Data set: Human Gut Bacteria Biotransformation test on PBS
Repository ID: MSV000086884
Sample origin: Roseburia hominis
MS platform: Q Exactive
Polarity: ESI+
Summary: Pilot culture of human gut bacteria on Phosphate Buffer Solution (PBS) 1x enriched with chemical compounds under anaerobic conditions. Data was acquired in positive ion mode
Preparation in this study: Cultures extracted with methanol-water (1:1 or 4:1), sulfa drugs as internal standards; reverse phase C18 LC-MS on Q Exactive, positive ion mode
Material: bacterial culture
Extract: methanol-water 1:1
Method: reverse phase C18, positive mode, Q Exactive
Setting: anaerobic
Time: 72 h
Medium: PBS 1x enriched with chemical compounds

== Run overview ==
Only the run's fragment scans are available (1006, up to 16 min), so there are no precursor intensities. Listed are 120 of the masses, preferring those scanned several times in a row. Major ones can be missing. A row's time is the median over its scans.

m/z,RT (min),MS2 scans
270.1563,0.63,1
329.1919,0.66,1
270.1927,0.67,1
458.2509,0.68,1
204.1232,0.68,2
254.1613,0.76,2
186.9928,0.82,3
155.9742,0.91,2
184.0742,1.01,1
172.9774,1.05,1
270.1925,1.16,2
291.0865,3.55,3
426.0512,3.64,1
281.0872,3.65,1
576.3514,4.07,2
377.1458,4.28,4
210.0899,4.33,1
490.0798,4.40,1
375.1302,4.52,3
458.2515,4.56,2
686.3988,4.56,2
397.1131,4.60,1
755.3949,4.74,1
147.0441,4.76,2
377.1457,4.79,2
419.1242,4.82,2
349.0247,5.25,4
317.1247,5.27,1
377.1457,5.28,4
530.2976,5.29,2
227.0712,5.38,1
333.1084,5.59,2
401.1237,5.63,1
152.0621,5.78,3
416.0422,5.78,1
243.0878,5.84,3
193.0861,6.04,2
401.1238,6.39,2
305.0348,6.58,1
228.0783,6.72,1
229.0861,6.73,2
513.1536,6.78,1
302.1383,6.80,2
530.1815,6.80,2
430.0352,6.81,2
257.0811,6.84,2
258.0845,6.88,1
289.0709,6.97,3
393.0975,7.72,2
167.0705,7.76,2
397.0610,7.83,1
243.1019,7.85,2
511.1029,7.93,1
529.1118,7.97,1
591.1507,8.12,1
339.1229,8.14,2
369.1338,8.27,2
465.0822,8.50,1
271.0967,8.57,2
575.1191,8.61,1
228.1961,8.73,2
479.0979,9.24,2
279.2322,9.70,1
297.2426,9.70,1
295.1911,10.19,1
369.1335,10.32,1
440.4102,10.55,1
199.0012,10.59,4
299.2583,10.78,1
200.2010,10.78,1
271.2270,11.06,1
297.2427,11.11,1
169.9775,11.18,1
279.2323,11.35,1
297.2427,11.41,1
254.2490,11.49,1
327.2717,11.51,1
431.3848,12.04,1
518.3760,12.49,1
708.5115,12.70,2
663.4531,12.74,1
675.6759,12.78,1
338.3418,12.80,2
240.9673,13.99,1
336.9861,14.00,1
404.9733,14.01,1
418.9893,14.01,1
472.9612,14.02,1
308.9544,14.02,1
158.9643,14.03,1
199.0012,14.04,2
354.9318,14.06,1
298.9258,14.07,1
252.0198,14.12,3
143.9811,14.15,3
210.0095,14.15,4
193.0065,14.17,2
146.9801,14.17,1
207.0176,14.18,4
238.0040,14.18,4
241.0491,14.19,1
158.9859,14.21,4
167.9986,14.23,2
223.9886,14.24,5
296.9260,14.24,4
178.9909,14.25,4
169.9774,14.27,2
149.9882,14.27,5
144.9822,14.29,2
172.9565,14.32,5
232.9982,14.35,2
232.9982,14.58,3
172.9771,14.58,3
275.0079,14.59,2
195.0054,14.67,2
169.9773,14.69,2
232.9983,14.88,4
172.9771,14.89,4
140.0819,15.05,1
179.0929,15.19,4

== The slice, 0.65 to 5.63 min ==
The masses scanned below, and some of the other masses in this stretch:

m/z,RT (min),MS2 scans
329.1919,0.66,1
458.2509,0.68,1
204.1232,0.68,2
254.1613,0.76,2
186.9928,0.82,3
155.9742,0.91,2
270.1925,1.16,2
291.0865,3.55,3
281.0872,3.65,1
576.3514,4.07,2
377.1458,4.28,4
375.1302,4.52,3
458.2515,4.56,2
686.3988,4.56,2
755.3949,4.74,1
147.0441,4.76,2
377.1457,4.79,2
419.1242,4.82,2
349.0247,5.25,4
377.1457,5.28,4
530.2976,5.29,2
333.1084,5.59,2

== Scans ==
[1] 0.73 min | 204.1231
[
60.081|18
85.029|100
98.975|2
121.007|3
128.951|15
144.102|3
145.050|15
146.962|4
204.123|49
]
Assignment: The ion is C9H18NO4+. (p = 1.00). Class: Carboxylic acids and derivatives.
Peak formulas, by exact mass: 60.081 = C3H10N+ | 85.029 = C4H5O2+ | 145.050 = C6H9O4+ | 204.123 = C9H18NO4+ precursor

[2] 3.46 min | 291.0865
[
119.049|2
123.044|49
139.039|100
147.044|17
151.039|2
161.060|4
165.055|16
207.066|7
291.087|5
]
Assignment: Putatively epicatechin (C15H14O6, [M+H]+): Oc1ccc(C2Oc3cc(O)cc(O)c3CC2O)cc1O Could also be 3`,4,4`,5,7-Pentahydroxyflavan (Oc1cc(O)c2c(c1)OC(c1ccc(O)c(O)c1)CC2O).
Peak formulas, by exact mass: 119.049 = C8H7O+ | 123.044 = C7H7O2+ | 139.039 = C7H7O3+ | 147.044 = C9H7O2+ | 151.039 = C8H7O3+ | 161.060 = C10H9O2+ | 165.055 = C9H9O3+ | 207.066 = C11H11O4+ | 291.087 = C15H15O6+ precursor

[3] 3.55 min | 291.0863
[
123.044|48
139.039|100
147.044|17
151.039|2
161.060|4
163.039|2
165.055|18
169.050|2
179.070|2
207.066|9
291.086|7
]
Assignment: [M+H]+ of epicatechin (C15H14O6); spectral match. Oc1cc(O)c2c(c1)OC(c1ccc(O)c(O)c1)C(O)C2 Ambiguous: 3`,4,4`,5,7-Pentahydroxyflavan (Oc1cc(O)c2c(c1)OC(c1ccc(O)c(O)c1)CC2O) fits too.
Peak formulas, by exact mass: 123.044 = C7H7O2+ | 139.039 = C7H7O3+ | 147.044 = C9H7O2+ | 151.039 = C8H7O3+ | 161.060 = C10H9O2+ | 163.039 = C9H7O3+ | 165.055 = C9H9O3+ | 169.050 = C8H9O4+ | 179.070 = C10H11O3+ | 207.066 = C11H11O4+ | 291.086 = C15H15O6+ precursor

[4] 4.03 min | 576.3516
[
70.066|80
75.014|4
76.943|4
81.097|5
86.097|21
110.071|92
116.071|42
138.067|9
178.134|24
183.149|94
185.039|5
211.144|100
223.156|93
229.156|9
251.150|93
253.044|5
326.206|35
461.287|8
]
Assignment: Ion C28H46N7O6+, likely [M+H]+ of C28H45N7O6; structure open. (p = 1.00).
Peak formulas, by exact mass: 70.066 = C4H8N+ | 86.097 = C5H12N+ | 110.071 = C5H8N3+ | 116.071 = C5H10NO2+ | 138.067 = C6H8N3O+ | 178.134 = C10H16N3+ | 183.149 = C10H19N2O+ | 211.144 = C11H19N2O2+ | 223.156 = C11H19N4O+ | 229.156 = C11H21N2O3+ | 251.150 = C12H19N4O2+ | 326.206 = C14H26N6O3+• | 461.287 = C23H37N6O4+

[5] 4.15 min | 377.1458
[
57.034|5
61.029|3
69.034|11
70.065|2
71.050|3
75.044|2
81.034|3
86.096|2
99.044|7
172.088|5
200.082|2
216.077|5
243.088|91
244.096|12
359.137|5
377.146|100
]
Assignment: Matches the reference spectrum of Riboflavin. Formula C17H20N4O6, ion [M+H]+, structure Cc1cc2nc3c(=O)[nH]c(=O)nc-3n(CC(O)C(O)C(O)CO)c2cc1C.
Peak formulas, by exact mass: 57.034 = C3H5O+ | 61.029 = C2H5O2+ | 69.034 = C4H5O+ | 71.050 = C4H7O+ | 75.044 = C3H7O2+ | 81.034 = C5H5O+ | 99.044 = C5H7O2+ | 172.088 = C10H10N3+ | 200.082 = C11H10N3O+ | 216.077 = C11H10N3O2+ | 243.088 = C12H11N4O2+ | 244.096 = C12H12N4O2+• | 377.146 = C17H21N4O6+ precursor

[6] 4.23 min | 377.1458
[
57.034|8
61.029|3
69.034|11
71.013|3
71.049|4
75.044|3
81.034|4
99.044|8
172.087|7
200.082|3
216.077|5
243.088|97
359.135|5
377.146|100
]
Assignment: Neutral formula C17H20N4O6 ([M+H]+); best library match Riboflavin, SMILES Cc1cc2nc3c(=O)[nH]c(=O)nc-3n(CC(O)C(O)C(O)CO)c2cc1C. A positional isomer or stereoisomer could give the same spectrum.
Peak formulas, by exact mass: 57.034 = C3H5O+ | 61.029 = C2H5O2+ | 69.034 = C4H5O+ | 71.013 = C3H3O2+ | 71.049 = C4H7O+ | 75.044 = C3H7O2+ | 81.034 = C5H5O+ | 99.044 = C5H7O2+ | 172.087 = C10H10N3+ | 200.082 = C11H10N3O+ | 216.077 = C11H10N3O2+ | 243.088 = C12H11N4O2+ | 359.135 = C17H19N4O5+ | 377.146 = C17H21N4O6+ precursor

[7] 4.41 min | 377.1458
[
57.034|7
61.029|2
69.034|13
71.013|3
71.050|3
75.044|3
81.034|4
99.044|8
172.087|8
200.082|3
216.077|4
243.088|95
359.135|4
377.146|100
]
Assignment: Riboflavin, C17H20N4O6, [M+H]+, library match (level 2). SMILES Cc1cc2nc3c(=O)[nH]c(=O)nc-3n(CC(O)C(O)C(O)CO)c2cc1C Isomers are not excluded.
Peak formulas, by exact mass: 57.034 = C3H5O+ | 61.029 = C2H5O2+ | 69.034 = C4H5O+ | 71.013 = C3H3O2+ | 71.050 = C4H7O+ | 75.044 = C3H7O2+ | 81.034 = C5H5O+ | 99.044 = C5H7O2+ | 172.087 = C10H10N3+ | 200.082 = C11H10N3O+ | 216.077 = C11H10N3O2+ | 243.088 = C12H11N4O2+ | 359.135 = C17H19N4O5+ | 377.146 = C17H21N4O6+ precursor

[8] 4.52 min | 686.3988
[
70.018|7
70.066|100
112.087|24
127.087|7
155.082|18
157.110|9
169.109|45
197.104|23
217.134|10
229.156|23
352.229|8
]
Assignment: The ion is C33H52N9O7+. (p = 0.98). Class: Polypeptides.
Peak formulas, by exact mass: 70.066 = C4H8N+ | 112.087 = C5H10N3+ | 127.087 = C6H11N2O+ | 155.082 = C7H11N2O2+ | 169.109 = C7H13N4O+ | 197.104 = C8H13N4O2+ | 217.134 = C13H17N2O+ | 229.156 = C11H21N2O3+

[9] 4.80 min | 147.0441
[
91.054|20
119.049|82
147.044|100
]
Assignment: The ion is C9H7O2+. (p = 1.00).
Peak formulas, by exact mass: 91.054 = C7H7+ | 119.049 = C8H7O+ | 147.044 = C9H7O2+ precursor

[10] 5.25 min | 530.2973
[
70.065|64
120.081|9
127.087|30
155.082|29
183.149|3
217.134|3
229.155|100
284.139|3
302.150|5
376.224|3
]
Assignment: Ion C27H40N5O6+, likely [M+H]+ of C27H39N5O6; structure open. (p = 0.99).
Structure candidates for C27H39N5O6 [M+H]+, most likely first: 0.49 CCC(C)C(NC(=O)C1CCCN1C(=O)C(Cc1ccccc1)NC(=O)C1CCCN1C(=O)CN)C(=O)O | 0.21 CC(C)CC(NC(=O)C1CCCN1C(=O)C(Cc1ccccc1)NC(=O)C1CCCN1C(=O)CN)C(=O)O | 0.30 none of these
Peak formulas, by exact mass: 70.065 = C4H8N+ | 120.081 = C8H10N+ | 127.087 = C6H11N2O+ | 155.082 = C7H11N2O2+ | 229.155 = C11H21N2O3+ | 302.150 = C16H20N3O3+

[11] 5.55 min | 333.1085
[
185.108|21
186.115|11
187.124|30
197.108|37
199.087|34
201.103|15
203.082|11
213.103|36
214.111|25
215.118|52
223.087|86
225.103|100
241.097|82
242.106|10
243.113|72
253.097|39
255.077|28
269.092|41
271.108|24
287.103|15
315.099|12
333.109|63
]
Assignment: Ion C16H17N2O6+, likely [M+H]+ of C16H16N2O6; structure open. (p = 0.88).
Peak formulas, by exact mass: 185.108 = C12H13N2+ | 186.115 = C12H14N2+• | 187.124 = C12H15N2+ | 197.108 = C13H13N2+ | 199.087 = C12H11N2O+ | 201.103 = C12H13N2O+ | 203.082 = C11H11N2O2+ | 213.103 = C13H13N2O+ | 214.111 = C13H14N2O+• | 215.118 = C13H15N2O+ | 223.087 = C14H11N2O+ | 225.103 = C14H13N2O+ | 241.097 = C14H13N2O2+ | 242.106 = C14H14N2O2+• | 243.113 = C14H15N2O2+ | 253.097 = C15H13N2O2+ | 255.077 = C14H11N2O3+ | 269.092 = C15H13N2O3+ | 271.108 = C15H15N2O3+ | 287.103 = C15H15N2O4+ | 333.109 = C16H17N2O6+ precursor

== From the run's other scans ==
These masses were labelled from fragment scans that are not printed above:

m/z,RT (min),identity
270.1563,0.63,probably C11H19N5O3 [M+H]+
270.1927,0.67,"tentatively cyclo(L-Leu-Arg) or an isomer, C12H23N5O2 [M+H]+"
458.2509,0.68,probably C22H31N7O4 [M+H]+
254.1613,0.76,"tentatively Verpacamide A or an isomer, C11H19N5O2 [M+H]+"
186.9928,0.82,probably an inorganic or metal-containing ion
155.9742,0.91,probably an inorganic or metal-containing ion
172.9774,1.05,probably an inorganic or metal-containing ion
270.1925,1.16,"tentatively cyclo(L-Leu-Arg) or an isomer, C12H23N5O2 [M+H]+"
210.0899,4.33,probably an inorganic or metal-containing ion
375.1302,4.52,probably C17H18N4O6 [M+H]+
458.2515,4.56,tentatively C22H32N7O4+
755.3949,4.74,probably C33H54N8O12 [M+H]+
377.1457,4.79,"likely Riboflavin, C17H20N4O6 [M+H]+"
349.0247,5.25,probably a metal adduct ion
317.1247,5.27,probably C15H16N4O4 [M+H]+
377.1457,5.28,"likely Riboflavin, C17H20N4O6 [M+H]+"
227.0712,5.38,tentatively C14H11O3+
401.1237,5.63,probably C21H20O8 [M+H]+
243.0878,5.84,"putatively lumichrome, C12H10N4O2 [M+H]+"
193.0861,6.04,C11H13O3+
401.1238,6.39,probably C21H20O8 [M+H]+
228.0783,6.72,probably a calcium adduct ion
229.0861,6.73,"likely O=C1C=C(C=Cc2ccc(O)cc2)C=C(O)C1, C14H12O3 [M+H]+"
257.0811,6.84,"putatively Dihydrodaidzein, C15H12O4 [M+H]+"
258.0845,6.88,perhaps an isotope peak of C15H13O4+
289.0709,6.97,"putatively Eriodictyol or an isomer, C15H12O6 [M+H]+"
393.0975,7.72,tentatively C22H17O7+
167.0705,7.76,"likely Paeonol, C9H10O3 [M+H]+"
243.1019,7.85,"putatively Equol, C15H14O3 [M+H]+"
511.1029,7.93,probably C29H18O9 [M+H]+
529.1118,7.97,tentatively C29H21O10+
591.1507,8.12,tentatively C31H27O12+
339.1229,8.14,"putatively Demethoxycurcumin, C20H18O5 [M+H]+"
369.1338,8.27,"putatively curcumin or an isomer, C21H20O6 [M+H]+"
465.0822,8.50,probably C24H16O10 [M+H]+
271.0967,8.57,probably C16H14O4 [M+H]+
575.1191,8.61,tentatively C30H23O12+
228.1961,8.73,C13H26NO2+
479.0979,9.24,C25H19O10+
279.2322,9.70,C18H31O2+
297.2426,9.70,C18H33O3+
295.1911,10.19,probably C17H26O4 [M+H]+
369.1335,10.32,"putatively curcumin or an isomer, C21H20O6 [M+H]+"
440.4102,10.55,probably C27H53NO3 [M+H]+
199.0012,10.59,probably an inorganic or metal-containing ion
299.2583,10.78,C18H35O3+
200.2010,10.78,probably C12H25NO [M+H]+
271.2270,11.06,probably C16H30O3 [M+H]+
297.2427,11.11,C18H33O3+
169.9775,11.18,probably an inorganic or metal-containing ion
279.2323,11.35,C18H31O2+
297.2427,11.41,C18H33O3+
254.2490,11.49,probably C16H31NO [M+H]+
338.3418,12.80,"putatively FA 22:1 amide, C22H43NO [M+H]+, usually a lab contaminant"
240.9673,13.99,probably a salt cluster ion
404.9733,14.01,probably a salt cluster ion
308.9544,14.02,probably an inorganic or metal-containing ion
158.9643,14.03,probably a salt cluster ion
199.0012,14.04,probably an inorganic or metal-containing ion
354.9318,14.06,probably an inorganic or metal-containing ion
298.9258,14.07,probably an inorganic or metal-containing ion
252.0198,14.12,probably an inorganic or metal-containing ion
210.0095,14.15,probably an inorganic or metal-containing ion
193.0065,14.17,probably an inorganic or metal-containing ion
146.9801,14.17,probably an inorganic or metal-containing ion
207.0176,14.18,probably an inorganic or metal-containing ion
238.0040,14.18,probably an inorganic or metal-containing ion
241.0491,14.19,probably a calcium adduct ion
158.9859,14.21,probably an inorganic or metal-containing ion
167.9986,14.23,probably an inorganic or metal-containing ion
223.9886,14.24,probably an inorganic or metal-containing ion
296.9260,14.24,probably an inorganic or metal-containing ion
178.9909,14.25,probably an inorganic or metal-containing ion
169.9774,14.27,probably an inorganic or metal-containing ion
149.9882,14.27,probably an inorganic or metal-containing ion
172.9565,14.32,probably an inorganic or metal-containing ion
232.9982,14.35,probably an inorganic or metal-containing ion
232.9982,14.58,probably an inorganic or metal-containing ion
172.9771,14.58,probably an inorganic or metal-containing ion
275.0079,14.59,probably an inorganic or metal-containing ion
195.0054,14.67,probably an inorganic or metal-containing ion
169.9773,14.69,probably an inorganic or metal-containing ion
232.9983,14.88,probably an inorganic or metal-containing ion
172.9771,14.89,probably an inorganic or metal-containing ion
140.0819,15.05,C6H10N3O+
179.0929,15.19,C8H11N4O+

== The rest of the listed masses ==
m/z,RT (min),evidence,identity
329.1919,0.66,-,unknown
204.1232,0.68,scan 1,C9H18NO4+
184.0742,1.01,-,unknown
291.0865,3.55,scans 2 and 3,"putatively epicatechin or an isomer, C15H14O6 [M+H]+"
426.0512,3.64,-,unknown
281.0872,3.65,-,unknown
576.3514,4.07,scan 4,probably C28H45N7O6 [M+H]+
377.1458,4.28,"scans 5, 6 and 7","putatively Riboflavin, C17H20N4O6 [M+H]+"
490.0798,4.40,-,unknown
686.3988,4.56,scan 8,C33H52N9O7+
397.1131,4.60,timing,probably [M+Na]+ of the molecule that gives 375.1302 (C17H18N4O6)
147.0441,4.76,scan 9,C9H7O2+
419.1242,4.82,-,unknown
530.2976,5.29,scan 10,probably C27H39N5O6 [M+H]+
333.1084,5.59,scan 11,probably C16H16N2O6 [M+H]+
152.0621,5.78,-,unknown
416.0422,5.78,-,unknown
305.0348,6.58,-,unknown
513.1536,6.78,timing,probably [2M+H]+ of the molecule that gives 257.0811 (putatively Dihydrodaidzein)
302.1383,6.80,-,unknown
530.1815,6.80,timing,probably [2M+NH4]+ of the molecule that gives 257.0811 (putatively Dihydrodaidzein)
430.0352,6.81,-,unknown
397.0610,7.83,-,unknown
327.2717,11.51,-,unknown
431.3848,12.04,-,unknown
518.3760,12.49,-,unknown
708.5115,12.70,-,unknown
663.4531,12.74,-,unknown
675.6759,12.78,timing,"probably [2M+H]+ of the molecule that gives 338.3418 (putatively FA 22:1 amide), usually a lab contaminant"
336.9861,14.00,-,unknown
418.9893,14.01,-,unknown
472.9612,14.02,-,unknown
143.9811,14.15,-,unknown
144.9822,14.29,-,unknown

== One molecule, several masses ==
- At 4.52 min, 2 masses probably come from one molecule, C17H18N4O6: 375.1302 [M+H]+ and 397.1131 [M+Na]+.
- At 6.84 min, 3 masses probably come from one molecule, putatively Dihydrodaidzein (C15H12O4): 257.0811 [M+H]+, 513.1536 [2M+H]+ and 530.1815 [2M+NH4]+.
- At 12.80 min, 2 masses probably come from one molecule, putatively FA 22:1 amide (C22H43NO), usually a lab contaminant: 338.3418 [M+H]+ and 675.6759 [2M+H]+.